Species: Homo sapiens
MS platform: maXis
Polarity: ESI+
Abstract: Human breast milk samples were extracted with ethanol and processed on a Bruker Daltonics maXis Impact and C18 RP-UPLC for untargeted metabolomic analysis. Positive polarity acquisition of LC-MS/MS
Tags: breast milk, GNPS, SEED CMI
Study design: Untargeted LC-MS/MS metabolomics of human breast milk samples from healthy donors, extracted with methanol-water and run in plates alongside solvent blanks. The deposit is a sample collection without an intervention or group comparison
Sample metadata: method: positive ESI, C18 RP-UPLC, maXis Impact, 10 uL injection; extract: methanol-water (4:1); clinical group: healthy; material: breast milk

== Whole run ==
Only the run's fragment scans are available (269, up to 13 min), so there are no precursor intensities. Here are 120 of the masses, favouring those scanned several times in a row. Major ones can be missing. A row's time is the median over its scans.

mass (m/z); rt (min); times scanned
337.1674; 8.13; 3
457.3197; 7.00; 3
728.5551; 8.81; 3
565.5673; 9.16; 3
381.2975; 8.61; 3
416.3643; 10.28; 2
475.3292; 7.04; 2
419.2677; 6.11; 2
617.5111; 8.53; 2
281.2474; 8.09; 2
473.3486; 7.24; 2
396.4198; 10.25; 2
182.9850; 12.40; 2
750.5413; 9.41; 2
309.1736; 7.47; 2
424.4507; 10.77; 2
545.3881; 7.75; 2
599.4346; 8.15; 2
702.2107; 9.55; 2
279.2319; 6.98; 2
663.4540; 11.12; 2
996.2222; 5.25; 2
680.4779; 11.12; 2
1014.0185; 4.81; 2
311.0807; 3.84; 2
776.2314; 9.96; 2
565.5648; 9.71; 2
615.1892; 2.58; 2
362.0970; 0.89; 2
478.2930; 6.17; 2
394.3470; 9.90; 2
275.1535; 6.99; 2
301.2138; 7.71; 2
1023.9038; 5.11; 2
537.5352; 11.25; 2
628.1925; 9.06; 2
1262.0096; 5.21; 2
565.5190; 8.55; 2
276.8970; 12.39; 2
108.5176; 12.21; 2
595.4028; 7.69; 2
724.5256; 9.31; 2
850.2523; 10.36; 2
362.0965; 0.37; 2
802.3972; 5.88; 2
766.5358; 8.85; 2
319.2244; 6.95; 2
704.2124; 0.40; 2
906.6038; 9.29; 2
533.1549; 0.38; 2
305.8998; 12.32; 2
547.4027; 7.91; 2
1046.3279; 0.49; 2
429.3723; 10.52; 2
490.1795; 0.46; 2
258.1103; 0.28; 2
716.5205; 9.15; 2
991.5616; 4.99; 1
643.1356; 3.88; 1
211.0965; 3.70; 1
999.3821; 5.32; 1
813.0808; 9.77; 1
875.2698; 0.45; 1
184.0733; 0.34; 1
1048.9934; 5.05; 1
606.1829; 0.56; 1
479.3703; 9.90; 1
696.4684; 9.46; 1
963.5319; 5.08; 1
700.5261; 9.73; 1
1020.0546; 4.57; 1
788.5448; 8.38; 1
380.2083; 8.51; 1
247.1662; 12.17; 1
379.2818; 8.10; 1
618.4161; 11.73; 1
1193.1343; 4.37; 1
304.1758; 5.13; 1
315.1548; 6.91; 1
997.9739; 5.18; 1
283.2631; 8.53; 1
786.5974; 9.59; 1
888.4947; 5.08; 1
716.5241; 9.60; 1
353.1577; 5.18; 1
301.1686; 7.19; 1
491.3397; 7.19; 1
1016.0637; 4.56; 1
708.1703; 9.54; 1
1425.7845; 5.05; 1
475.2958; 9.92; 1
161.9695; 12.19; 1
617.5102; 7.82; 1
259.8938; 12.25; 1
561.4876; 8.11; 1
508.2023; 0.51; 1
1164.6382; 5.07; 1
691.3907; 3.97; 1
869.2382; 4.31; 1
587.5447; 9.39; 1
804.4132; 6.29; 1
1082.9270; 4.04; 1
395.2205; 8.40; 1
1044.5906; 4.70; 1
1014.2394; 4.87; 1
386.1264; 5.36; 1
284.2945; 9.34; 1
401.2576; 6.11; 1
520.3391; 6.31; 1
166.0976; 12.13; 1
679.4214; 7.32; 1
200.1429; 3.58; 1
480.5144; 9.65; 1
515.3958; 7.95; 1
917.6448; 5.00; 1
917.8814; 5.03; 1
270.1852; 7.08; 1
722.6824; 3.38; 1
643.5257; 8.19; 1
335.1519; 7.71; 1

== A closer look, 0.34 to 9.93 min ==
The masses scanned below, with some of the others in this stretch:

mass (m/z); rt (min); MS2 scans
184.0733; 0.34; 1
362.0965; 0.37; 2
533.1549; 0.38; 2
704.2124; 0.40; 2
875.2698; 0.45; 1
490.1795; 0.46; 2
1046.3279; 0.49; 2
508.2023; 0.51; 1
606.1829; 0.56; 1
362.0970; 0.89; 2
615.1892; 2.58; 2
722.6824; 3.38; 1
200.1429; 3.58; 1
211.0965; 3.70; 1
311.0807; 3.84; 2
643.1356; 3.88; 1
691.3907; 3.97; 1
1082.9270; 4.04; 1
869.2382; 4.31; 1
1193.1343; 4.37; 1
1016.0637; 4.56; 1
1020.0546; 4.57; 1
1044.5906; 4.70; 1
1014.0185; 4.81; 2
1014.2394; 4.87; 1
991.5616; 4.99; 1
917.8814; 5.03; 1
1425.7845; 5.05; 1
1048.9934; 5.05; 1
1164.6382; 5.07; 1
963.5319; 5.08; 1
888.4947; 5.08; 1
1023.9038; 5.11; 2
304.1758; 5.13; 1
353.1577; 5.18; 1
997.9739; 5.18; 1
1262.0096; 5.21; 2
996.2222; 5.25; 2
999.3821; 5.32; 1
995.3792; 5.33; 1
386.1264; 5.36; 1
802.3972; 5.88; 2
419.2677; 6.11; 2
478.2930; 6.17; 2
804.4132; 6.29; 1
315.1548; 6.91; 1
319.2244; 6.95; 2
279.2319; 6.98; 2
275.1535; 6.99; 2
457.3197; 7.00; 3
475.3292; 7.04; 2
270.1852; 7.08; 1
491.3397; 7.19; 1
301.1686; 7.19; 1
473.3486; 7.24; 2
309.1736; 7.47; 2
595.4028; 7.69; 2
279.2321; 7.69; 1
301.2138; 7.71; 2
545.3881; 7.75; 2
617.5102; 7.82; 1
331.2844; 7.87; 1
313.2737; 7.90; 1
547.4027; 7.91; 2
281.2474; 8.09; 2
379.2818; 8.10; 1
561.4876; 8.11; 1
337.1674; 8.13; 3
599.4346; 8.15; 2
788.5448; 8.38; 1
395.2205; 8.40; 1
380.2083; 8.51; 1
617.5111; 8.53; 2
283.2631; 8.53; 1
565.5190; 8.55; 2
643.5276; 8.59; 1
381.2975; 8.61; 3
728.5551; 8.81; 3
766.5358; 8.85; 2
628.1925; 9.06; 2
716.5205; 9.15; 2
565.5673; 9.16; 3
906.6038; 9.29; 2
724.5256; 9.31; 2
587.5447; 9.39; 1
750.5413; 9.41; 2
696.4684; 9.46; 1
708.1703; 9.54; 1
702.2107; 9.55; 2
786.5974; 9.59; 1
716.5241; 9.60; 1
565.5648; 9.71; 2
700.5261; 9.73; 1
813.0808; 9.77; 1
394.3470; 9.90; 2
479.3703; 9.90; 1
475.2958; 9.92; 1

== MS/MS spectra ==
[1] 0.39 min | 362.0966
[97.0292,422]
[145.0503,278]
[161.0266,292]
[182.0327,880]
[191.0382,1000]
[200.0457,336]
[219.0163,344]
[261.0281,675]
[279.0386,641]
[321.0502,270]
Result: Losses from the precursor: C6H12O6 to 182.0327. Low-mass fragments fit 97.0292 C5H5O2+.

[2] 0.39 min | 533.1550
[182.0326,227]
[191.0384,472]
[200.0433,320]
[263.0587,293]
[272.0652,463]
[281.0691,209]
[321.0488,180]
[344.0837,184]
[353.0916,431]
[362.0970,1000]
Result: Losses from the precursor: C6H12O6 to 353.0916. Ranked ion formulas (unconfirmed): C20H29N4O11S+, score 0.14.

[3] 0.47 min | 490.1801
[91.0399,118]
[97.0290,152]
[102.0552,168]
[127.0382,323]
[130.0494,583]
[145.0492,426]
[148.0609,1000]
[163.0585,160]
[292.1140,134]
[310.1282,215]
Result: Low-mass fragments fit 130.0494 C5H8NO3+, 102.0552 C4H8NO2+, 97.0290 C5H5O2+.

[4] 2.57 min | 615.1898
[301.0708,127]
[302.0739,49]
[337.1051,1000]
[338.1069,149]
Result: Unassigned.

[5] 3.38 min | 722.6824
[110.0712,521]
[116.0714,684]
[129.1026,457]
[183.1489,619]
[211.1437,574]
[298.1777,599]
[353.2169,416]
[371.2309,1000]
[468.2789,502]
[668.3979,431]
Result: Low-mass fragments fit 129.1026 C6H13N2O+, 116.0714 C5H10NO2+, 110.0712 C5H8N3+. Often a marker: 110.0712 (histidine immonium); isomers are possible.

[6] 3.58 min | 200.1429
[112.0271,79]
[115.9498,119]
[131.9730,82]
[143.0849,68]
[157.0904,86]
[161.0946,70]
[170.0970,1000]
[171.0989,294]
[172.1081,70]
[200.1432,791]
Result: Best ion formula, uncertain: C14H18N+. (p = 0.77).
Chance of each structure for C14H17N [M+H]+: 2,4-dimethyl-8-propylquinoline, CCCc1cccc2c(C)cc(C)nc12: 0.10 | 3-ethyl-2-propylquinoline, CCCc1nc2ccccc2cc1CC: 0.10 | 2,3-dimethyl-8-propylquinoline, CCCc1cccc2cc(C)c(C)nc12: 0.09 | something else: 0.71
Fragment ions: 143.0849: C11H11+ loss of C3H7N | 170.0970: C12H12N+ loss of C2H6 | 200.1432: precursor

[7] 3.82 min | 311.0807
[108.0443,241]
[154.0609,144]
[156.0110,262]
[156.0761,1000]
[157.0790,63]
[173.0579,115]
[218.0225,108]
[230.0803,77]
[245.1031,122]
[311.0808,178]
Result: [M+H]+ of C12H14N4O4S, probably Sulfadimethoxine, COc1cc(NS(=O)(=O)c2ccc(N)cc2)nc(OC)n1. (p = 0.78).
Chance of each structure for C12H14N4O4S [M+H]+: Sulfadimethoxine, COc1cc(NS(=O)(=O)c2ccc(N)cc2)nc(OC)n1: 0.78 | sulphamoprine, COc1cc(OC)nc(NS(=O)(=O)c2ccc(N)cc2)n1: 0.09 | Sulfadoxine, COc1ncnc(NS(=O)(=O)c2ccc(N)cc2)c1OC: 0.05 | something else: 0.08
Fragment ions: 108.0443: C6H6NO+ | 154.0609: C6H8N3O2+ (piece *Nc1cc(OC)nc(OC)n1) | 156.0110: C6H6NO2S+ (piece *S(=O)(=O)c1ccc(N)cc1) | 156.0761: C6H10N3O2+ (piece *Nc1cc(OC)nc(OC)n1) | 173.0579: C9H7N3O+• | 218.0225: C6H8N3O4S+ (piece *S(=O)(=O)Nc1cc(OC)nc(OC)n1) | 245.1031: C12H13N4O2+ loss of H2O2S | 311.0808: precursor

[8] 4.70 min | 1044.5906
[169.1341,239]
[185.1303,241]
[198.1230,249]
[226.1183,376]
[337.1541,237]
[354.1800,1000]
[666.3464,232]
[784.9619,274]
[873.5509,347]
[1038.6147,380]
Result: Low-mass fragments fit 169.1341 C9H17N2O+.

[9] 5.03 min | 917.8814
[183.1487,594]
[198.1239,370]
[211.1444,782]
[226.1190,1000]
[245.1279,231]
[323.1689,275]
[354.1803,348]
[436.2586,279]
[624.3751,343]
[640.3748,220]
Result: Unassigned.

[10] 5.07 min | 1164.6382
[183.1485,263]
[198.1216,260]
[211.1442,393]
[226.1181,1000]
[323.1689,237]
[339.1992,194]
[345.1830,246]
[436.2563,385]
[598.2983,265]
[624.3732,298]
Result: Unassigned.

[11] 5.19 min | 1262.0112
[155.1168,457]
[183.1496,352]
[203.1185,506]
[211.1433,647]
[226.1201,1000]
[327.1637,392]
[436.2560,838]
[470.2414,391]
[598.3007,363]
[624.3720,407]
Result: No annotation.

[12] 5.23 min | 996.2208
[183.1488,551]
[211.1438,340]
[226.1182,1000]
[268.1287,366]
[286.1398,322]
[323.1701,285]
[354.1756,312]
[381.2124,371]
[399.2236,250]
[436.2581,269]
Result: No confident match or formula.

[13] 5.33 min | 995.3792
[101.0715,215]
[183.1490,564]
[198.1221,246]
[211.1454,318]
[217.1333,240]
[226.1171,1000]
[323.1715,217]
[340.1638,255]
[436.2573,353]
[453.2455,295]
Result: Low-mass fragments fit 101.0715 C4H9N2O+.

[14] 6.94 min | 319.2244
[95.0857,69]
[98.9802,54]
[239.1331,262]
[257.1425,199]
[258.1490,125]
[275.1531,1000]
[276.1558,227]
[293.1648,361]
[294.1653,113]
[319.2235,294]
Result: Ion formula C18H32NaO3+; adduct and structure open. Another ion of the same compound would help confirm this. Much of the strong signal is not assigned to this ion.

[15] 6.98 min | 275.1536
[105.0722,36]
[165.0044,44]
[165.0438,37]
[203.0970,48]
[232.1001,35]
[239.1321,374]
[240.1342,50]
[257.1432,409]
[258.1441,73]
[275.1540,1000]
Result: Losses from the precursor: H2O to 257.1432, 2 H2O to 239.1321.

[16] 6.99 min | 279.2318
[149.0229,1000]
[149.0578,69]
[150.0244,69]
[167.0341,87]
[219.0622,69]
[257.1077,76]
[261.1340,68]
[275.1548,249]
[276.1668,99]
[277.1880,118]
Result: Best ion formula, uncertain: C18H31O2+. This scan alone may not settle the call. Much of the strong signal is not assigned to this ion.

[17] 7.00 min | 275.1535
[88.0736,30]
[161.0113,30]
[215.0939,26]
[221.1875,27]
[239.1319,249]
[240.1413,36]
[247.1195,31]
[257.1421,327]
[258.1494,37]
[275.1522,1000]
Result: Losses from the precursor: H2O to 257.1421, 2 H2O to 239.1319.

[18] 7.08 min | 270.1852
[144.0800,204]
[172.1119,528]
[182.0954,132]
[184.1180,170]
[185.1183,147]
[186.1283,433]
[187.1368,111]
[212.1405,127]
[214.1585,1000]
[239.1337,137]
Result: C18H24NO+; most likely C18H23NO as [M+H]+. No structure assigned. (p = 0.87).
Chance of each structure: Allylprodine, C=CCC1CN(C)CCC1(OC(=O)CC)c1ccccc1 as [M+H-H2O]+: 0.11 | CC(=O)CC(C)c1cncc(C2C(C)=CC=CC2C)c1 as [M+H]+: 0.05 | C=C1CCCC2c3ccccc3N(C(C)=O)C12C(C)C as [M+H]+: 0.04 | something else: 0.80
Fragment ions: 144.0800: C10H10N+ | 172.1119: C12H14N+ loss of C6H10O | 186.1283: C13H16N+ loss of C5H8O | 214.1585: C15H20N+ loss of C3H4O

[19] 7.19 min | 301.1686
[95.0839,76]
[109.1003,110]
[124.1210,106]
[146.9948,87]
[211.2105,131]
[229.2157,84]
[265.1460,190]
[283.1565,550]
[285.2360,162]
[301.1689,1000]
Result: Low-mass fragments fit 109.1003 C8H13+.

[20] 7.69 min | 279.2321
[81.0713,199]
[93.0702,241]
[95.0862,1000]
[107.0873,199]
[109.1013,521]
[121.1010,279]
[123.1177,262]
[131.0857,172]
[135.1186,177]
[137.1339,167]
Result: Ion formula C18H31O2+; adduct and structure open. This scan alone may not settle the call. (p = 0.98).
Fragment ions: 93.0702: C7H9+ | 95.0862: C7H11+ | 109.1013: C8H13+ | 121.1010: C9H13+ | 123.1177: C9H15+ | 131.0857: C10H11+

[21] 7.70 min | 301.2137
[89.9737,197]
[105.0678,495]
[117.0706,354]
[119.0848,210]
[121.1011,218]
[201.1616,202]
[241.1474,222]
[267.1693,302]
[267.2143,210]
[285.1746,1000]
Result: Best ion formula, uncertain: C18H30NaO2+. Much of the strong signal is not assigned to this ion.

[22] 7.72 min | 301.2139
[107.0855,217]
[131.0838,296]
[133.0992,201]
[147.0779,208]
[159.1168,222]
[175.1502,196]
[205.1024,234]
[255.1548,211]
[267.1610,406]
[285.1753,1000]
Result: Best ion formula, uncertain: C18H30NaO2+. This scan alone may not settle the call. Much of the strong signal is not assigned to this ion.

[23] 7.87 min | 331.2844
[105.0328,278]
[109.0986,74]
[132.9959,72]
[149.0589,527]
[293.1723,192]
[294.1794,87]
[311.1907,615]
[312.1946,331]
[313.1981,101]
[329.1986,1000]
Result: Ion formula C19H39O4+; adduct and structure open. This scan alone may not settle the call. Much of the strong signal is not assigned to this ion.

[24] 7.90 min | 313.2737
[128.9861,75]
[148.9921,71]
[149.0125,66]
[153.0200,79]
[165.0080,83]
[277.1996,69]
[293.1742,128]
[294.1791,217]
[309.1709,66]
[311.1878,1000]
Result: Best ion formula, uncertain: C19H37O3+. Another ion of the same compound would help confirm this. Much of the strong signal is not assigned to this ion.

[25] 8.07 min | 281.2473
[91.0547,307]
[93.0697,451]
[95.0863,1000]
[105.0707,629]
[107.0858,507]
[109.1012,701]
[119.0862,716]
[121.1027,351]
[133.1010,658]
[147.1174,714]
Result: Ion formula C18H33O2+; adduct and structure open. This scan alone may not settle the call. (p = 0.97).
Fragment ions: 91.0547: C7H7+ | 93.0697: C7H9+ | 95.0863: C7H11+ | 105.0707: C8H9+ | 107.0858: C8H11+ | 109.1012: C8H13+ | 119.0862: C9H11+ | 133.1010: C10H13+ | 147.1174: C11H15+

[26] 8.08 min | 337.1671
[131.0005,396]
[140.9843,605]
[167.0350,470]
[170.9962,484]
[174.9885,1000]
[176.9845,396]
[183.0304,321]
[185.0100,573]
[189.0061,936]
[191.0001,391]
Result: Reads as metal adduct ion. (p = 0.71)

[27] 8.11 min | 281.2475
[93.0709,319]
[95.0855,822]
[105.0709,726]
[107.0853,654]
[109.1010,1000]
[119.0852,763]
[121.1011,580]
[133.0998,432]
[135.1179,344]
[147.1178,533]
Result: Ion formula C18H33O2+; adduct and structure open. This scan alone may not settle the call. (p = 0.97).
Fragment ions: 95.0855: C7H11+ | 105.0709: C8H9+ | 107.0853: C8H11+ | 109.1010: C8H13+ | 119.0852: C9H11+ | 121.1011: C9H13+

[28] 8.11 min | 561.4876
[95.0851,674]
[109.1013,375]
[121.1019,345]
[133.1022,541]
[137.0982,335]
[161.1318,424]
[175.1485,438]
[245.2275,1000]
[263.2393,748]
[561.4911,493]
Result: Ion formula C36H65O4+; adduct and structure open. This scan alone may not settle the call.

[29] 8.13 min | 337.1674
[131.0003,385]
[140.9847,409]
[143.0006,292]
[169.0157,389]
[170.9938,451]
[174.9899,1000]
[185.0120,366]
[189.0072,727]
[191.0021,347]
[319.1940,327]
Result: Reads as metal adduct ion. (p = 0.71)

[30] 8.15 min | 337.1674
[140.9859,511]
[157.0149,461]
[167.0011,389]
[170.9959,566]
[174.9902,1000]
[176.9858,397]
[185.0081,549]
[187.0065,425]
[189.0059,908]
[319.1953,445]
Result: Reads as metal adduct ion. (p = 0.71)

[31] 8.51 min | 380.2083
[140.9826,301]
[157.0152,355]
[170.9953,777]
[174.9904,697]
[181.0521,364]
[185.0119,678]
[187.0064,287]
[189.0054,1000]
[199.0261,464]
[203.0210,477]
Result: Reads as metal adduct ion. (p = 0.60)

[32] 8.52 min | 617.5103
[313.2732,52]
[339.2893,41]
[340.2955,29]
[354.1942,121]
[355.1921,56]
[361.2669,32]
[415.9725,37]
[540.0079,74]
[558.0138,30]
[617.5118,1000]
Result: Ion formula C37H70NaO5+; adduct and structure open. This scan alone may not settle the call.

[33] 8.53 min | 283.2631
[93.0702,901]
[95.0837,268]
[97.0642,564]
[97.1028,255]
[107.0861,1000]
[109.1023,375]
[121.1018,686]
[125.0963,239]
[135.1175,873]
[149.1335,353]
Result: Ion formula C18H35O2+; adduct and structure open. This scan alone may not settle the call. (p = 0.98).
Fragment ions: 93.0702: C7H9+ | 97.0642: C6H9O+ | 107.0861: C8H11+ | 121.1018: C9H13+ | 125.0963: C8H13O+ | 135.1175: C10H15+

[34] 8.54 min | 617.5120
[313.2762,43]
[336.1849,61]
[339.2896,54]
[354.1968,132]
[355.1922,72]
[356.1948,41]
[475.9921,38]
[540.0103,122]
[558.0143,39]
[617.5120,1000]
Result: Best ion formula, uncertain: C37H70NaO5+. This scan alone may not settle the call.

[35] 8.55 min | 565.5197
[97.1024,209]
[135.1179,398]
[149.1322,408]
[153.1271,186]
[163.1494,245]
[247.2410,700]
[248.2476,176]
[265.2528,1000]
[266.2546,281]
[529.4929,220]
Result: Ion formula C36H69O4+; adduct and structure open. This scan alone may not settle the call. (p = 0.97).
Fragment ions: 149.1322: C11H17+ | 153.1271: C10H17O+ | 247.2410: C18H31+ | 265.2528: C18H33O+

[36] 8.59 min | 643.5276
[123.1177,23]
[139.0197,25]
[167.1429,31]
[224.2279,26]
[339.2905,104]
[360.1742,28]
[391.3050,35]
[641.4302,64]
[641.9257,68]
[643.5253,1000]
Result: Best ion formula, uncertain: C39H72NaO5+. This scan alone may not settle the call.

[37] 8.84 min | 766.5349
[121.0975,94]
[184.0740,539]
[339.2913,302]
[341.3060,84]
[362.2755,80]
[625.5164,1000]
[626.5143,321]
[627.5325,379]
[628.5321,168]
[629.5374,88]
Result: Ion formula C43H77NO8P+; adduct and structure open. (p = 0.96).
Fragment ions: 184.0740: C5H15NO4P+ | 339.2913: C24H37N+• | 341.3060: C21H41O3+ | 627.5325: C41H71O4+ | 628.5321: C40H70NO4+

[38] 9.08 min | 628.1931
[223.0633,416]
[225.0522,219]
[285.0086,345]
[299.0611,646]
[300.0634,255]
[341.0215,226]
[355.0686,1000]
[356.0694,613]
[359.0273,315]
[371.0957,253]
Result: Reads as siloxane background ion. (p = 0.95)

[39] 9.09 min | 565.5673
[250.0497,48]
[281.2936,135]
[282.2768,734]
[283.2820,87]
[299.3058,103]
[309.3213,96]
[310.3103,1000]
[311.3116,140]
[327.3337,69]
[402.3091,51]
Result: [M+H]+ of C36H72N2O2; probably N-[2-(hexadecanoylamino)ethyl]octadecanamide, CCCCCCCCCCCCCCCCCC(=O)NCCNC(=O)CCCCCCCCCCCCCCC or a near isomer. (p = 0.74). Class: Fatty Acyls. This scan alone may not settle the call.
Fragment ions: 281.2936: C18H37N2+ | 299.3058: C18H39N2O+ | 310.3103: C20H40NO+

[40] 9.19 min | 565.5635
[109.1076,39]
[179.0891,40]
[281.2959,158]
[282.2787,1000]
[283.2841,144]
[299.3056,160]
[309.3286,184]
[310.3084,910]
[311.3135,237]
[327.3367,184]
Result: [M+H]+ of C36H72N2O2; probably N-[2-(hexadecanoylamino)ethyl]octadecanamide, CCCCCCCCCCCCCCCCCC(=O)NCCNC(=O)CCCCCCCCCCCCCCC or a near isomer. This scan alone may not settle the call. (p = 0.71).
Fragment ions: 281.2959: C18H37N2+ | 282.2787: C18H36NO+ | 299.3056: C18H39N2O+ | 327.3367: C20H43N2O+

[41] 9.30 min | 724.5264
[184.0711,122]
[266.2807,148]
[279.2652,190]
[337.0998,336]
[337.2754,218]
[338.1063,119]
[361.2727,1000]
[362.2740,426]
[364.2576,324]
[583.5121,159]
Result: Ion formula C41H75NO7P+; adduct and structure open.

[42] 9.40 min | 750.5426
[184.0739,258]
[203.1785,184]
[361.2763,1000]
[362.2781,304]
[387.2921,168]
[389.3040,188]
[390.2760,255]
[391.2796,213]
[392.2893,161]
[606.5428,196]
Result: C43H77NO7P+; most likely C43H76NO7P as [M+H]+. No structure assigned. (p = 0.88).
Fragment ions: 184.0739: C5H15NO4P+ | 203.1785: C15H23+ | 361.2763: C26H35N+• | 387.2921: C28H37N+• | 389.3040: C25H41O3+ | 390.2760: C20H41NO4P+ | 606.5428: C38H72NO4+

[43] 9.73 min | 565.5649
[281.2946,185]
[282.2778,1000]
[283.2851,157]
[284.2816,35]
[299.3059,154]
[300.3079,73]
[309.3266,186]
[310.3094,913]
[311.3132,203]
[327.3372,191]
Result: [M+H]+ of C36H72N2O2; probably N-[2-(hexadecanoylamino)ethyl]octadecanamide, CCCCCCCCCCCCCCCCCC(=O)NCCNC(=O)CCCCCCCCCCCCCCC or a near isomer. (p = 0.73).
Fragment ions: 281.2946: C18H37N2+ | 282.2778: C18H36NO+ | 299.3059: C18H39N2O+ | 309.3266: C20H41N2+ | 310.3094: C20H40NO+ | 327.3372: C20H43N2O+

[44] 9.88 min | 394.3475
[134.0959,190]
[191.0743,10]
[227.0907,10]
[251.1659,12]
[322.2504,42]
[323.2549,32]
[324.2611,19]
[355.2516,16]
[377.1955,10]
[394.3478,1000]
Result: [M+H]+ of C28H43N; probably DODPA, CC(C)(C)CC(C)(C)c1ccc(Nc2ccc(C(C)(C)CC(C)(C)C)cc2)cc1 or a near isomer. This scan alone may not settle the call. (p = 0.74).
Chance of each structure for C28H43N [M+H]+: DODPA, CC(C)(C)CC(C)(C)c1ccc(Nc2ccc(C(C)(C)CC(C)(C)C)cc2)cc1: 0.43 | CCCCCC(C)(C)c1ccc(Nc2ccc(C(C)(C)CCCCC)cc2)cc1: 0.09 | CCCC(C)C(C)(C)c1ccc(Nc2ccc(C(C)(C)C(C)CCC)cc2)cc1: 0.03 | something else: 0.45
Fragment ions: 134.0959: C9H12N+ | 394.3478: precursor

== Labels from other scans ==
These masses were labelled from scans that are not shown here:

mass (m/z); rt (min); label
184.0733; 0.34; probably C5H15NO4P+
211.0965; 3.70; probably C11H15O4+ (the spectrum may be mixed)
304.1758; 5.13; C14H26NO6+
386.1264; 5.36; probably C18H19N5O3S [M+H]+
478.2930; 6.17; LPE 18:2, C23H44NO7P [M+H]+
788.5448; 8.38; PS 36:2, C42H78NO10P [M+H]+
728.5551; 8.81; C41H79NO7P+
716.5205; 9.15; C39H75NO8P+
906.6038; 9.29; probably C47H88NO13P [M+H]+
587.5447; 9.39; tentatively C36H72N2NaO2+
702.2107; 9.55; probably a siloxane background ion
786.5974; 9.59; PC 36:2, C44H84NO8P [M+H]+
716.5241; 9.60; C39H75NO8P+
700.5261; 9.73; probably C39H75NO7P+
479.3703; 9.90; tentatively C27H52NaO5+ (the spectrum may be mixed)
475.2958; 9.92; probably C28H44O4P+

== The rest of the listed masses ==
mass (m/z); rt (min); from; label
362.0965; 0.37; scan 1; no label
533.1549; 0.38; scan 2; no label
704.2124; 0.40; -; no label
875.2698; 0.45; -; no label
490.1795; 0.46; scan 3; no label
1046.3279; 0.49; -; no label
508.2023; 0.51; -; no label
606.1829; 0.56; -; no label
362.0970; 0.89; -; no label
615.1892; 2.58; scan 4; no label
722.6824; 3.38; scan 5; no label
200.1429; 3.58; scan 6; tentatively C14H18N+
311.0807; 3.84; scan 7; likely Sulfadimethoxine, C12H14N4O4S [M+H]+, often an added standard
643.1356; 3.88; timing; probably [2M+Na]+ of the molecule that gives 311.0807 (likely Sulfadimethoxine), often an added standard
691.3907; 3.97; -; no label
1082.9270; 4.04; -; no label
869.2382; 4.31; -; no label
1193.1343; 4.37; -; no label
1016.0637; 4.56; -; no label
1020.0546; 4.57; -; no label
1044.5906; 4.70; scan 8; no label
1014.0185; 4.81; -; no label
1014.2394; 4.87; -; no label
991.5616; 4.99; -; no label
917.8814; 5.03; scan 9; no label
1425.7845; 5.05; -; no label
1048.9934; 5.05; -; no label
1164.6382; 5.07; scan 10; no label
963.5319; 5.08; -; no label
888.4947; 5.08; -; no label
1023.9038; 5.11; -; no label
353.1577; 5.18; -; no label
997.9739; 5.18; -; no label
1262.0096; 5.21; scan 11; no label
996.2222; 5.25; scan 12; no label
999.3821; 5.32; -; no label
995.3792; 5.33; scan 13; no label
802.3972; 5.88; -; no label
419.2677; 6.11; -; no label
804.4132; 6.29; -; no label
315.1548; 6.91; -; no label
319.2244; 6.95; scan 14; probably C18H32NaO3+ (the spectrum may be mixed)
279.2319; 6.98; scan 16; tentatively C18H31O2+ (the spectrum may be mixed)
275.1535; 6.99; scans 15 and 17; no label
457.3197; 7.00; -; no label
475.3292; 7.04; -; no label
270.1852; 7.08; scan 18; probably C18H23NO [M+H]+
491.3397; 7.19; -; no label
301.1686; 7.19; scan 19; no label
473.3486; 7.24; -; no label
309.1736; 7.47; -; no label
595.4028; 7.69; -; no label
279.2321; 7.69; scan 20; probably C18H31O2+
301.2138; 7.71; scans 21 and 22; tentatively C18H30NaO2+ (the spectrum may be mixed)
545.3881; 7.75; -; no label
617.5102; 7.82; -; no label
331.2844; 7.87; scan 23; probably C19H39O4+ (the spectrum may be mixed)
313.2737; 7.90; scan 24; tentatively C19H37O3+ (the spectrum may be mixed)
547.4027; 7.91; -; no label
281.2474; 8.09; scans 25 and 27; probably C18H33O2+
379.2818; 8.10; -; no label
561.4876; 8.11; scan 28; probably C36H65O4+
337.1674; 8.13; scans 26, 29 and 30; probably a metal adduct ion
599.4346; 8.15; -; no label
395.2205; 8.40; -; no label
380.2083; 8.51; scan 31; probably a metal adduct ion
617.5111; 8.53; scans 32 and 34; probably C37H70NaO5+
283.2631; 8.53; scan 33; probably C18H35O2+
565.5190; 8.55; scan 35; probably C36H69O4+
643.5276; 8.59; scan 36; tentatively C39H72NaO5+
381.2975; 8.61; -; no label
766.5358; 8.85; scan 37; C43H77NO8P+
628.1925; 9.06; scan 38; probably a siloxane background ion
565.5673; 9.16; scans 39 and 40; likely N-[2-(hexadecanoylamino)ethyl]octadecanamide or an isomer, C36H72N2O2 [M+H]+, usually a lab contaminant
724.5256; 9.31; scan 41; probably C41H75NO7P+
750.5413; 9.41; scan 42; probably C43H76NO7P [M+H]+
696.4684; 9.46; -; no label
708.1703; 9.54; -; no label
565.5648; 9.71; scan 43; likely N-[2-(hexadecanoylamino)ethyl]octadecanamide or an isomer, C36H72N2O2 [M+H]+, usually a lab contaminant
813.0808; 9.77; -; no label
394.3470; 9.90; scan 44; likely DODPA or an isomer, C28H43N [M+H]+, usually a lab contaminant

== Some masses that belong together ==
- At 3.84 min, 2 masses probably come from one molecule, likely Sulfadimethoxine (C12H14N4O4S), often an added standard: 311.0807 [M+H]+ and 643.1356 [2M+Na]+.